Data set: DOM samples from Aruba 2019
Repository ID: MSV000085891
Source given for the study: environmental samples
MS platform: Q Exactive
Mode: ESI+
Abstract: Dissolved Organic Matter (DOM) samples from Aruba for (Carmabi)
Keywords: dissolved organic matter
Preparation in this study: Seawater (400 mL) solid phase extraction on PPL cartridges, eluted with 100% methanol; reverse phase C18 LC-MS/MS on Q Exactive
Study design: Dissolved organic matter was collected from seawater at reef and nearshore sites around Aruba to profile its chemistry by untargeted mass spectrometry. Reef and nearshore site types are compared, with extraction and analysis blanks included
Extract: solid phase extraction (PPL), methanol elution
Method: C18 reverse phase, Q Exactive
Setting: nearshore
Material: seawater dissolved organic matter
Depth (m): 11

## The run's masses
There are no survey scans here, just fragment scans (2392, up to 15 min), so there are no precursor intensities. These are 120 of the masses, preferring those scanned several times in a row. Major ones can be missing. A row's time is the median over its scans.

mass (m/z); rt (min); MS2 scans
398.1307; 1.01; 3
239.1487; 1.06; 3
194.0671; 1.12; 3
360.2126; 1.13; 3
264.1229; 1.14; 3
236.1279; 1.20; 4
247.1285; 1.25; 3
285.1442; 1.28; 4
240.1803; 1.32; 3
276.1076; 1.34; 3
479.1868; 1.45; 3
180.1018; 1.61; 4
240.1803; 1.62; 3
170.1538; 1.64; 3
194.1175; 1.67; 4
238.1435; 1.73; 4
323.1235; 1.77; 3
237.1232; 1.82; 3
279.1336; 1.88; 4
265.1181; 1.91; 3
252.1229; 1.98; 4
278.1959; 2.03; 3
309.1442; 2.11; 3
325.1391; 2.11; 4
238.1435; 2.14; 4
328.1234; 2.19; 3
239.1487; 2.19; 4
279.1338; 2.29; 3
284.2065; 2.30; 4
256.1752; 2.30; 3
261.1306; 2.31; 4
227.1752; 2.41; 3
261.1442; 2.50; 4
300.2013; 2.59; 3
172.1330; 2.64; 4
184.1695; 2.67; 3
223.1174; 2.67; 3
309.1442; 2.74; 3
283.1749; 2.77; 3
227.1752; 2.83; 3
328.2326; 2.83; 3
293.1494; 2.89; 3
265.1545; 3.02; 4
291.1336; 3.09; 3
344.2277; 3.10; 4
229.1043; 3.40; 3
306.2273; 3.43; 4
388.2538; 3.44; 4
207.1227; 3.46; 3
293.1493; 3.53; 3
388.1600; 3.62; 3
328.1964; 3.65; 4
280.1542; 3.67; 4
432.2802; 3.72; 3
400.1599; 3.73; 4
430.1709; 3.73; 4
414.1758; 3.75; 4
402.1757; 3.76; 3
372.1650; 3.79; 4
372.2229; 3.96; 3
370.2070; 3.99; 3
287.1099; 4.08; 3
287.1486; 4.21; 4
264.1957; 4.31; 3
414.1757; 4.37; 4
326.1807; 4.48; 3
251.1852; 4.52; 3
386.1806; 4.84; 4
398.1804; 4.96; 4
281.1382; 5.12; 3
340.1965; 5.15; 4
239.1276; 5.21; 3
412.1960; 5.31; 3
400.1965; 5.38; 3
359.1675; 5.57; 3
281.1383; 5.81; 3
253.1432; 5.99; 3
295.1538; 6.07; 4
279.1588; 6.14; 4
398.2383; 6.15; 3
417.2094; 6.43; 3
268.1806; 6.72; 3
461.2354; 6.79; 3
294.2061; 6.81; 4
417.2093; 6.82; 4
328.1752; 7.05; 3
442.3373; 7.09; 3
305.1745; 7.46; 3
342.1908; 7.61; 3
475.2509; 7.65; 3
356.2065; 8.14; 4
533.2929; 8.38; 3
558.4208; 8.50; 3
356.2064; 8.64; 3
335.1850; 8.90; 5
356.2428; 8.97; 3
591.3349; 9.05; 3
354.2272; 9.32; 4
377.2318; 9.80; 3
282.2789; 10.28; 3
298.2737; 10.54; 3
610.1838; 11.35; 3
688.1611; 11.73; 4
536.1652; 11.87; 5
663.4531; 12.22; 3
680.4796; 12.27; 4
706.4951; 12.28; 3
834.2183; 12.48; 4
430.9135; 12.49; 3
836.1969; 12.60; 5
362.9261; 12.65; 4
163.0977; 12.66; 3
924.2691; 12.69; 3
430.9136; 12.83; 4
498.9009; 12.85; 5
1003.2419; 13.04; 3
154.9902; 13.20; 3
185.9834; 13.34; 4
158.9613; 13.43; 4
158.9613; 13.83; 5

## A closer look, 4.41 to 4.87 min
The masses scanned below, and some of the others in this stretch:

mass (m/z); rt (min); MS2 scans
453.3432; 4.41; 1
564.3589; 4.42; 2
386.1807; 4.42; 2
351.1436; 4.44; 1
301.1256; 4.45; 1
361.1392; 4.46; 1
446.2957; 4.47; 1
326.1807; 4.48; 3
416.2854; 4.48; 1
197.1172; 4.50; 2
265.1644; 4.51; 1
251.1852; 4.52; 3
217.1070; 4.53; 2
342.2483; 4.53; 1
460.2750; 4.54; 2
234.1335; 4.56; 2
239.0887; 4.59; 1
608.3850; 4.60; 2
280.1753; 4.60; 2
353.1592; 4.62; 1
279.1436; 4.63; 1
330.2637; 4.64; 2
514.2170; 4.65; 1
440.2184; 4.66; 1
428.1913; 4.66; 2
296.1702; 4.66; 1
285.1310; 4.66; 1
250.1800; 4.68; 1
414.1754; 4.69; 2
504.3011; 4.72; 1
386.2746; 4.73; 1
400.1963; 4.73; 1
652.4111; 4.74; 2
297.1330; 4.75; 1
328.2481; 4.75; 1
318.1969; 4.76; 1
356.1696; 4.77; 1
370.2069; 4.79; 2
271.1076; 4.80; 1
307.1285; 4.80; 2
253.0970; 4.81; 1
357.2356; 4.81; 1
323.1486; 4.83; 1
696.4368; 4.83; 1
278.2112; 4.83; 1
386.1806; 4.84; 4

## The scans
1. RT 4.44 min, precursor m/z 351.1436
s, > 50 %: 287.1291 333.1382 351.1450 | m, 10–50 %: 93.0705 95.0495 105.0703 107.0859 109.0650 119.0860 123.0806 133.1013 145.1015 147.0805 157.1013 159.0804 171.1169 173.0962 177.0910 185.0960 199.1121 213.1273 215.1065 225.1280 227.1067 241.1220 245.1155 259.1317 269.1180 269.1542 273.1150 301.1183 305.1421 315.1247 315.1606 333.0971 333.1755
Ion formula C18H23O7+; adduct and structure open.
Peaks: 93.0705 C7H9+ | 95.0495 C6H7O+ | 105.0703 C8H9+ | 107.0859 C8H11+ | 109.0650 C7H9O+ | 119.0860 C9H11+ | 123.0806 C8H11O+ | 133.1013 C10H13+ | 145.1015 C11H13+ | 147.0805 C10H11O+ | 157.1013 C12H13+ (loss of C6H10O7) | 159.0804 C11H11O+ (loss of C7H12O6) | 171.1169 C13H15+ (loss of C5H8O7) | 173.0962 C12H13O+ (loss of C6H10O6) | 177.0910 C11H13O2+ (loss of C7H10O5) | 185.0960 C13H13O+ (loss of C5H10O6) | 199.1121 C14H15O+ (loss of C4H8O6) | 213.1273 C15H17O+ (loss of C3H6O6) | 215.1065 C14H15O2+ (loss of C4H8O5) | 225.1280 C16H17O+ (loss of C2H6O6) | 227.1067 C15H15O2+ (loss of C3H8O5) | 241.1220 C16H17O2+ (loss of C2H6O5) | 269.1180 C17H17O3+ | 287.1291 C17H19O4+ (loss of CH2O2 + H2O) | 351.1450 precursor

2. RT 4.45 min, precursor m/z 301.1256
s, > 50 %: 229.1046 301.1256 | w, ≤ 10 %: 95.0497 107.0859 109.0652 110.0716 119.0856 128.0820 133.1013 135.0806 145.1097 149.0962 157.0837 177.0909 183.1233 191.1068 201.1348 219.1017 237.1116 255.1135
Fragments with one fitting formula: 128.0820 C5H10N3O+. Candidate ion formulas, none certain: C18H21O2S+ 0.19; C12H22NaO7+ 0.10.

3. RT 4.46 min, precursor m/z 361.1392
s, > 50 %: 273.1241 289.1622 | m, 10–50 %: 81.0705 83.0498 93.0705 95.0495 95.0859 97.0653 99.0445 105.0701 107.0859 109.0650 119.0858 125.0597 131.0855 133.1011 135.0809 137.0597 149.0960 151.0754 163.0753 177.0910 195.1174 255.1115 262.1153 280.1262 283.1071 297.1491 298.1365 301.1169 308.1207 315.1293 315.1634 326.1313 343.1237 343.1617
C18H21N2O6+; most likely C18H20N2O6 as [M+H]+. No structure assigned. A better scan would help confirm this.
Structure candidates for C18H20N2O6 [M+H]+, most likely first: CC1=C(CCC(=O)O)C(=Cc2[nH]c(C=O)c(C)c2CCC(=O)O)NC1=O (in silico), p=8% | Cc1c(-c2[nH]c(C=O)c(CCC(=O)O)c2C)[nH]c(C=O)c1CCC(=O)O (in silico), p=3% | Cc1c(C=O)[nH]c(-c2[nH]c(C=O)c(C)c2CCC(=O)O)c1CCC(=O)O (in silico), p=3% | other, p=86%
Peaks: 81.0705 C6H9+ | 83.0498 C5H7O+ | 93.0705 C7H9+ | 95.0495 C6H7O+ | 95.0859 C7H11+ | 97.0653 C6H9O+ | 99.0445 C5H7O2+ | 105.0701 C8H9+ | 107.0859 C8H11+ | 109.0650 C7H9O+ | 119.0858 C9H11+ | 125.0597 C7H9O2+ | 131.0855 C10H11+ | 133.1011 C10H13+ | 135.0809 C9H11O+ | 137.0597 C8H9O2+ | 149.0960 C10H13O+ | 151.0754 C9H11O2+ | 163.0753 C10H11O2+ (loss of C8H10N2O4) | 177.0910 C11H13O2+ (loss of C7H8N2O4) | 195.1174 C15H15+ (loss of C3H6N2O6) | 255.1115 C12H17NO5+• | 273.1241 C15H17N2O3+ (loss of C3H4O3) | 283.1071 C16H15N2O3+ (loss of C2H6O3)

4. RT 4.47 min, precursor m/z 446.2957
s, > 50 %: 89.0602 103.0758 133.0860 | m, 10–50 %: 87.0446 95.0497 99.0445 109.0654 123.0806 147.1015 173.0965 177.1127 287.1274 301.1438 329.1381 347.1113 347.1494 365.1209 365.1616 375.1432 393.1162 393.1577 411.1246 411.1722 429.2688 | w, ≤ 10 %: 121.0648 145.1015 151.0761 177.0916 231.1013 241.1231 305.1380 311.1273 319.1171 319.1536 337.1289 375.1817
C19H44NO10+; most likely C19H40O10 as [M+NH4]+. No structure assigned.
Structure candidates for C19H40O10 [M+NH4]+, most likely first: nonaethylene glycol monomethyl ether, COCCOCCOCCOCCOCCOCCOCCOCCOCCO, p=25% | other, p=75%
Peaks: 87.0446 C4H7O2+ | 89.0602 C4H9O2+ | 95.0497 C6H7O+ | 99.0445 C5H7O2+ | 103.0758 C5H11O2+ | 109.0654 C7H9O+ | 121.0648 C8H9O+ | 123.0806 C8H11O+ | 133.0860 C6H13O3+ | 145.1015 C11H13+ | 147.1015 C7H15O3+ | 151.0761 C9H11O2+ | 173.0965 C12H13O+ | 177.0916 C11H13O2+ | 177.1127 C8H17O4+ | 231.1013 C14H15O3+ | 241.1231 C16H17O2+ | 429.2688 C19H41O10+ (loss of NH3)

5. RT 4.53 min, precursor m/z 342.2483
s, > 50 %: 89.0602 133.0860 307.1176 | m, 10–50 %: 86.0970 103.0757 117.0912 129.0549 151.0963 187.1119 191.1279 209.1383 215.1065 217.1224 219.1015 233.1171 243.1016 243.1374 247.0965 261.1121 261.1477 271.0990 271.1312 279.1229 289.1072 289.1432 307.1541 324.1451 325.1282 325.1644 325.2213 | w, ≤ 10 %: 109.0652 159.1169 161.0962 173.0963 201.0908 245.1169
C15H36NO7+; most likely C15H32O7 as [M+NH4]+. No structure assigned. Much of the strong signal is not assigned to this ion.

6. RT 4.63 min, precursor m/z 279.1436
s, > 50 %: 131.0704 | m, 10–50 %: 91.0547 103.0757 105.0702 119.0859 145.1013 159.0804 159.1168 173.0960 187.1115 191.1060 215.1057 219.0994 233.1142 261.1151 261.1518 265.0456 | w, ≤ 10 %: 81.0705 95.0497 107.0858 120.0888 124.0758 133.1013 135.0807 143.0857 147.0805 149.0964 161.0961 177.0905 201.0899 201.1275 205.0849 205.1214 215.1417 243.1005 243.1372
Tentative composition C12H23O7+. This ion alone may not settle the call.
Peaks: 81.0705 C6H9+ (loss of C6H14O7) | 91.0547 C7H7+ | 95.0497 C6H7O+ | 103.0757 C5H11O2+ (loss of C7H12O5) | 105.0702 C8H9+ | 107.0858 C8H11+ | 119.0859 C9H11+ | 131.0704 C6H11O3+ (loss of C6H12O4) | 133.1013 C10H13+ | 135.0807 C9H11O+ | 143.0857 C11H11+ | 145.1013 C11H13+ | 147.0805 C10H11O+ | 149.0964 C10H13O+ | 159.0804 C11H11O+ | 161.0961 C11H13O+ | 177.0905 C11H13O2+

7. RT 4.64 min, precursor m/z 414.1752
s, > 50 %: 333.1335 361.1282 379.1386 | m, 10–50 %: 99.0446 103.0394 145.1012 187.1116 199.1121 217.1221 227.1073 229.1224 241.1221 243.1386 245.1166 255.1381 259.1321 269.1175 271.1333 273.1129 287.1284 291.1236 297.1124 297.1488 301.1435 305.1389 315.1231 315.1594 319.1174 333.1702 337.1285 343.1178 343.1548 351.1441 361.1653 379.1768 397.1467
C19H28NO9+; most likely C19H24O9 as [M+NH4]+. No structure assigned.
Peaks: 99.0446 C5H7O2+ | 103.0394 C4H7O3+ | 145.1012 C11H13+ | 187.1116 C13H15O+ | 199.1121 C14H15O+ | 217.1221 C14H17O2+ (loss of C5H11NO7) | 227.1073 C15H15O2+ | 229.1224 C15H17O2+ (loss of C4H11NO7) | 241.1221 C16H17O2+ | 243.1386 C16H19O2+ (loss of C3H9NO7) | 245.1166 C15H17O3+ (loss of C4H11NO6) | 255.1381 C17H19O2+ | 269.1175 C17H17O3+ | 271.1333 C17H19O3+ | 273.1129 C16H17O4+ | 287.1284 C17H19O4+ | 291.1236 C16H19O5+ (loss of C3H9NO4) | 297.1124 C18H17O4+ | 301.1435 C18H21O4+ | 305.1389 C17H21O5+ (loss of C2H7NO4) | 315.1231 C18H19O5+ | 319.1174 C17H19O6+ | 333.1335 C18H21O6+ | 337.1285 C17H21O7+ (loss of C2H7NO2) | 343.1178 C19H19O6+ | 351.1441 C18H23O7+ (loss of CH5NO2) | 361.1282 C19H21O7+ (loss of 2 H2O + NH3) | 379.1386 C19H23O8+ (loss of H2O + NH3)

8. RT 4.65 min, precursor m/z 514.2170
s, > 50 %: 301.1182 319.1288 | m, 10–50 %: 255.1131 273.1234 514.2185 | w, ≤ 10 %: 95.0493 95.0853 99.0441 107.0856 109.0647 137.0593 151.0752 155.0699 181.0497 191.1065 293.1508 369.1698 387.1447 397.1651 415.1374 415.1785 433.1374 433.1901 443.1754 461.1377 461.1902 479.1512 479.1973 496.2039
Candidate ion formulas, none certain: C26H32N3O8+ 0.09.

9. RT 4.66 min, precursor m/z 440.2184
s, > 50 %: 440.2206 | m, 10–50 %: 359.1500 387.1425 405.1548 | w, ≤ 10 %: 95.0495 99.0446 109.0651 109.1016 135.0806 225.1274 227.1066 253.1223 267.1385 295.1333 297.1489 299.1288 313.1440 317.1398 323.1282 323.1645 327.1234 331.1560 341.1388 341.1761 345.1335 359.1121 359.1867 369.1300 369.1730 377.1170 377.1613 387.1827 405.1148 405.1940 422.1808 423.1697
Fragments with one fitting formula: 135.0806 C9H11O+, 109.1016 C8H13+, 109.0651 C7H9O+, 99.0446 C5H7O2+, 95.0495 C6H7O+.

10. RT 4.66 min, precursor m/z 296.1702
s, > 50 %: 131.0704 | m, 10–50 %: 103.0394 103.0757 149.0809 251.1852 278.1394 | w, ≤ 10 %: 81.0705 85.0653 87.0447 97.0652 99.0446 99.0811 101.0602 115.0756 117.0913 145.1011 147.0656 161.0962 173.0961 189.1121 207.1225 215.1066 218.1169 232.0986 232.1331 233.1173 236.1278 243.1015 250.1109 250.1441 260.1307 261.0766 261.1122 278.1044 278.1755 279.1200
Tentative composition C12H26NO7+.
Peaks: 103.0394 C4H7O3+ (loss of C8H19NO4) | 103.0757 C5H11O2+ (loss of C7H15NO5) | 115.0756 C6H11O2+ (loss of C6H15NO5) | 117.0913 C6H13O2+ (loss of C6H13NO5) | 131.0704 C6H11O3+ (loss of C6H15NO4) | 149.0809 C6H13O4+ (loss of C6H13NO3) | 189.1121 C9H17O4+ (loss of C3H9NO3)

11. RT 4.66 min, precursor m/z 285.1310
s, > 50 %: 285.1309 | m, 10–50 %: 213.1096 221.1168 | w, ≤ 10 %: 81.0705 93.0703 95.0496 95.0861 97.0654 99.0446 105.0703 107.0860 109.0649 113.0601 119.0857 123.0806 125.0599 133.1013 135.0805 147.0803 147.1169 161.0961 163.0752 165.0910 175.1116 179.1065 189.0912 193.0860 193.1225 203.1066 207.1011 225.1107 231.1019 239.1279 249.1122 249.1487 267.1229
C12H22NaO6+; most likely C12H22O6 as [M+Na]+. No structure assigned. This ion alone may not settle the call.
Peaks: 81.0705 C6H9+ | 93.0703 C7H9+ | 95.0496 C6H7O+ | 95.0861 C7H11+ (loss of C5H11NaO6) | 97.0654 C6H9O+ (loss of C6H13NaO5) | 99.0446 C5H7O2+ (loss of C7H15NaO4) | 105.0703 C8H9+ | 107.0860 C8H11+ | 109.0649 C7H9O+ | 113.0601 C6H9O2+ (loss of C6H13NaO4) | 119.0857 C9H11+ | 123.0806 C8H11O+ | 125.0599 C7H9O2+ | 133.1013 C10H13+ | 135.0805 C9H11O+ | 147.0803 C10H11O+ | 147.1169 C11H15+ | 161.0961 C11H13O+ | 163.0752 C10H11O2+ | 165.0910 C10H13O2+ | 179.1065 C11H15O2+ | 189.0912 C12H13O2+ | 193.0860 C11H13O3+ | 193.1225 C12H17O2+ | 207.1011 C12H15O3+ | 213.1096 C9H18NaO4+ (loss of C3H4O2) | 225.1107 C10H18NaO4+ (loss of C2H4O2) | 285.1309 precursor

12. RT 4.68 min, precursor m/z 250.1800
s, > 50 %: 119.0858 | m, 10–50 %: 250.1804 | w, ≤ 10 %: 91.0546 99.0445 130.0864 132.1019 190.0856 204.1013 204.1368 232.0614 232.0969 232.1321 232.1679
Ion formula C15H24NO2+; adduct and structure open.
Peaks: 91.0546 C7H7+ (loss of C8H17NO2) | 119.0858 C9H11+ (loss of C6H13NO2) | 130.0864 C6H12NO2+ (loss of C9H12) | 250.1804 precursor

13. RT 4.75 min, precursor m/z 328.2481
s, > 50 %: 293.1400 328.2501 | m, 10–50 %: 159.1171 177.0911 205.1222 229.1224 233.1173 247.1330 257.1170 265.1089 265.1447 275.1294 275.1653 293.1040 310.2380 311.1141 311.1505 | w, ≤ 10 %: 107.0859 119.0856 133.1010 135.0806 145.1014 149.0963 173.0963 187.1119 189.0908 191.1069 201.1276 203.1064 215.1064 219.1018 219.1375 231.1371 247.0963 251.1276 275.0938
Tentative composition C18H34NO4+. Much of the strong signal is not assigned to this ion.

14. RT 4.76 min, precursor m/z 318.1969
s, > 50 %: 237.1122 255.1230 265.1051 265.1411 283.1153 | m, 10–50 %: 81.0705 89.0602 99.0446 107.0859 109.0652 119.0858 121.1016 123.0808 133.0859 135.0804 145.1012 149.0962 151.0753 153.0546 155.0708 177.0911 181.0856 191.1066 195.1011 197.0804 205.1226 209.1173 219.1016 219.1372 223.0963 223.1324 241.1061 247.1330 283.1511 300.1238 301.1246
Fragments with one fitting formula: 145.1012 C11H13+, 121.1016 C9H13+, 119.0858 C9H11+, 109.0652 C7H9O+, 107.0859 C8H11+, 99.0446 C5H7O2+, 89.0602 C4H9O2+, 81.0705 C6H9+.

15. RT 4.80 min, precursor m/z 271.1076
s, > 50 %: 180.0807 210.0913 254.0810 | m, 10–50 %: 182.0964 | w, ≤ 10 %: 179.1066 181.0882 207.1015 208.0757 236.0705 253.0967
[M+H]+, C15H14N2O3, NC(=O)N1c2ccccc2C(O)C(O)c2ccccc21, 10,11-Dihydro-10,11-dihydroxycarbamazepine [level 2].
Peaks: 180.0807 C13H10N+ (loss of C2H5NO3) | 182.0964 C13H12N+ (loss of C2H3NO3) | 208.0757 C14H10NO+ (loss of CH5NO2) | 210.0913 C14H12NO+ (loss of CH3NO2) | 236.0705 C15H10NO2+ (loss of H2O + NH3) | 253.0967 C15H13N2O2+ (loss of H2O) | 254.0810 C15H12NO3+ (loss of NH3)

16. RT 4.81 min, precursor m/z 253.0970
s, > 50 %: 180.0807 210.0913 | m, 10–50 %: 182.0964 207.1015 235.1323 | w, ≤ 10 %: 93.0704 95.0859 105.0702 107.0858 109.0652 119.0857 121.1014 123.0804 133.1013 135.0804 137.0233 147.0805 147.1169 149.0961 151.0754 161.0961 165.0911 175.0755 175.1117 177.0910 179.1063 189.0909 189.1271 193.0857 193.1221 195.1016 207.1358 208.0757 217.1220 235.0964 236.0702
Comes out with scan 15, and together they fit one molecule, C15H14N2O3, as [M+H]+ there and [M+H-H2O]+ here. That would make the ion C15H13N2O2+.
Structure candidates for C15H12N2O2 [M+H]+, most likely first: Oxcarbazepine, NC(=O)N1c2ccccc2CC(=O)c2ccccc21, p=21% | Carbamazepine-10,11-epoxide, NC(=O)N1c2ccccc2C2OC2c2ccccc21, p=7% | NC(=O)N1C2=CC3OC3C=C2C=Cc2ccccc21, p=5% | other, p=67%
Peaks: 105.0702 C8H9+ (loss of C7H4N2O2) | 180.0807 C13H10N+ (loss of C2H3NO2) | 182.0964 C13H12N+ (loss of C2HNO2) | 208.0757 C14H10NO+ (loss of CH3NO) | 210.0913 C14H12NO+ (loss of HNCO)

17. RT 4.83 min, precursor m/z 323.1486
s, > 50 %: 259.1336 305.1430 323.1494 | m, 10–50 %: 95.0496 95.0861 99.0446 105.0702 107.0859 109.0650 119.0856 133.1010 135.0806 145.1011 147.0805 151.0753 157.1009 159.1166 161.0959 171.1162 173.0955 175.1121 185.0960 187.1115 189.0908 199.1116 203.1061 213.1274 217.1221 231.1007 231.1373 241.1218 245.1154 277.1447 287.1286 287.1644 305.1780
Ion formula C17H23O6+; adduct and structure open.
Peaks: 95.0496 C6H7O+ | 95.0861 C7H11+ | 99.0446 C5H7O2+ | 105.0702 C8H9+ | 107.0859 C8H11+ | 109.0650 C7H9O+ | 119.0856 C9H11+ | 133.1010 C10H13+ (loss of C7H10O6) | 135.0806 C9H11O+ (loss of C8H12O5) | 145.1011 C11H13+ (loss of C6H10O6) | 147.0805 C10H11O+ (loss of C7H12O5) | 151.0753 C9H11O2+ (loss of C8H12O4) | 157.1009 C12H13+ (loss of C5H10O6) | 159.1166 C12H15+ (loss of C5H8O6) | 161.0959 C11H13O+ (loss of C6H10O5) | 171.1162 C13H15+ (loss of C4H8O6) | 173.0955 C12H13O+ (loss of C5H10O5) | 175.1121 C12H15O+ (loss of C5H8O5) | 185.0960 C13H13O+ (loss of C4H10O5) | 187.1115 C13H15O+ (loss of C4H8O5) | 189.0908 C12H13O2+ (loss of C5H10O4) | 199.1116 C14H15O+ (loss of C3H8O5) | 203.1061 C13H15O2+ (loss of C4H8O4) | 213.1274 C15H17O+ (loss of C2H6O5) | 217.1221 C14H17O2+ (loss of C3H6O4) | 231.1373 C15H19O2+ (loss of C2H4O4) | 241.1218 C16H17O2+ | 259.1336 C16H19O3+ (loss of CH2O2 + H2O) | 277.1447 C16H21O4+ (loss of CH2O2) | 287.1286 C17H19O4+ (loss of 2 H2O) | 323.1494 precursor

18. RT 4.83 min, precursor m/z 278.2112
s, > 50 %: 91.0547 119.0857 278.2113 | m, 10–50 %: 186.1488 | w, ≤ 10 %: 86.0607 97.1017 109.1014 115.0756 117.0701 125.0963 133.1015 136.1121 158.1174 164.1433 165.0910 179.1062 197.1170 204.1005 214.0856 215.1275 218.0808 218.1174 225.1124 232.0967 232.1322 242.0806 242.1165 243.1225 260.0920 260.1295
Ion formula C17H28NO2+; adduct and structure open.
Structure candidates, most likely first: C[N+](C)(CCCCCCCC(=O)O)Cc1ccccc1 as [M]+ (in silico), p=11% | 10-(benzylamino)decanoic acid, O=C(O)CCCCCCCCCNCc1ccccc1 as [M+H]+, p=5% | other, p=84%
Peaks: 86.0607 C4H8NO+ (loss of C13H20O) | 91.0547 C7H7+ (loss of C10H21NO2) | 97.1017 C7H13+ (loss of C10H15NO2) | 115.0756 C6H11O2+ (loss of C11H17N) | 117.0701 C9H9+ (loss of C8H19NO2) | 119.0857 C9H11+ (loss of C8H17NO2) | 125.0963 C8H13O+ (loss of C9H15NO) | 136.1121 C9H14N+ (loss of C8H14O2) | 158.1174 C8H16NO2+ (loss of C9H12) | 186.1488 C10H20NO2+ (loss of C7H8) | 278.2113 precursor

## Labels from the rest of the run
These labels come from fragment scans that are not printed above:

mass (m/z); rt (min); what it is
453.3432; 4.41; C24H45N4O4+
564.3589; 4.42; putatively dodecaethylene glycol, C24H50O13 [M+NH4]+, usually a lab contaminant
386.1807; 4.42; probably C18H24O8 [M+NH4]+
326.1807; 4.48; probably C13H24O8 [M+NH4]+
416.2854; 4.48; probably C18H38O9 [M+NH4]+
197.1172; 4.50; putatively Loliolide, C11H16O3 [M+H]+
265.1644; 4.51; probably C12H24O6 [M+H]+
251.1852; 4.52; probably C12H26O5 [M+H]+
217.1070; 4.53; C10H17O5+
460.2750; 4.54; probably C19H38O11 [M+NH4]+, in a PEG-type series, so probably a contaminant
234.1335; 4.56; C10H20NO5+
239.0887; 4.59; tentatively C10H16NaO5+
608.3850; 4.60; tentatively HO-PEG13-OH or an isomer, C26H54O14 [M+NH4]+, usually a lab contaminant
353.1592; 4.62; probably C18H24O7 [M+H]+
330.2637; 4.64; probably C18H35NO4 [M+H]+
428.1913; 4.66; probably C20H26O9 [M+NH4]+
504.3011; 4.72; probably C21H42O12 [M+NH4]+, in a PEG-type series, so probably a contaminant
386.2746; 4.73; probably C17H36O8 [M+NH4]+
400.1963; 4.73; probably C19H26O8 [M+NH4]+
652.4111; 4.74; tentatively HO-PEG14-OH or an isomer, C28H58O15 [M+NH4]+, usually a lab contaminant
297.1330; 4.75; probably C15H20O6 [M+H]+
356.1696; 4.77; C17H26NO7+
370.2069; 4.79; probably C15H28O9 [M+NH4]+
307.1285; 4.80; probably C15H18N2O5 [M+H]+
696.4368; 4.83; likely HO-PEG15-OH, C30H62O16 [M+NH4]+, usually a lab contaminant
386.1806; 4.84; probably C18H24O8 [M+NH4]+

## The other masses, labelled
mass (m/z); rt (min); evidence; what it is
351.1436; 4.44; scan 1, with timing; probably [M+H-H2O]+ of the molecule that gives 386.1807 (C18H24O8)
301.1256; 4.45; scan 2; unknown
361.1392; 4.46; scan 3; probably C18H20N2O6 [M+H]+
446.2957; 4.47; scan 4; probably C19H40O10 [M+NH4]+
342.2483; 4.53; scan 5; probably C15H32O7 [M+NH4]+ (the spectrum may be mixed)
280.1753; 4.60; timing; probably [M+NH4]+ of the molecule that gives 285.1310 (C12H22O6)
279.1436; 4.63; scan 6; tentatively C12H23O7+
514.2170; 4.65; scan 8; unknown
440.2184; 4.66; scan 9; unknown
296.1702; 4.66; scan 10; tentatively C12H26NO7+, in a PEG-type series, so probably a contaminant
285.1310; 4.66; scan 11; probably C12H22O6 [M+Na]+
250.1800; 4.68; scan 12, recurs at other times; C15H24NO2+ (perhaps background, or a peak's tail)
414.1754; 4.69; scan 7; probably C19H24O9 [M+NH4]+
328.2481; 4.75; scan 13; tentatively C18H34NO4+ (the spectrum may be mixed)
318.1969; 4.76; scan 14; unknown
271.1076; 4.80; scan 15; putatively 10,11-Dihydro-10,11-dihydroxycarbamazepine, C15H14N2O3 [M+H]+
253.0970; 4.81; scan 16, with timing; probably [M+H-H2O]+ of the molecule that gives 271.1076 (putatively 10,11-Dihydro-10,11-dihydroxycarbamazepine)
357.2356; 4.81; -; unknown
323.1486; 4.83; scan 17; C17H23O6+
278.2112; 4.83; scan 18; C17H28NO2+

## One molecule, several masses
- At 4.42 min, 2 masses probably come from one molecule, C18H24O8: 386.1807 [M+NH4]+ and 351.1436 [M+H-H2O]+.
- At 4.66 min, 2 masses probably come from one molecule, C12H22O6: 285.1310 [M+Na]+ and 280.1753 [M+NH4]+.
- At 4.80 min, 2 masses probably come from one molecule, putatively 10,11-Dihydro-10,11-dihydroxycarbamazepine (C15H14N2O3): 271.1076 [M+H]+ and 253.0970 [M+H-H2O]+.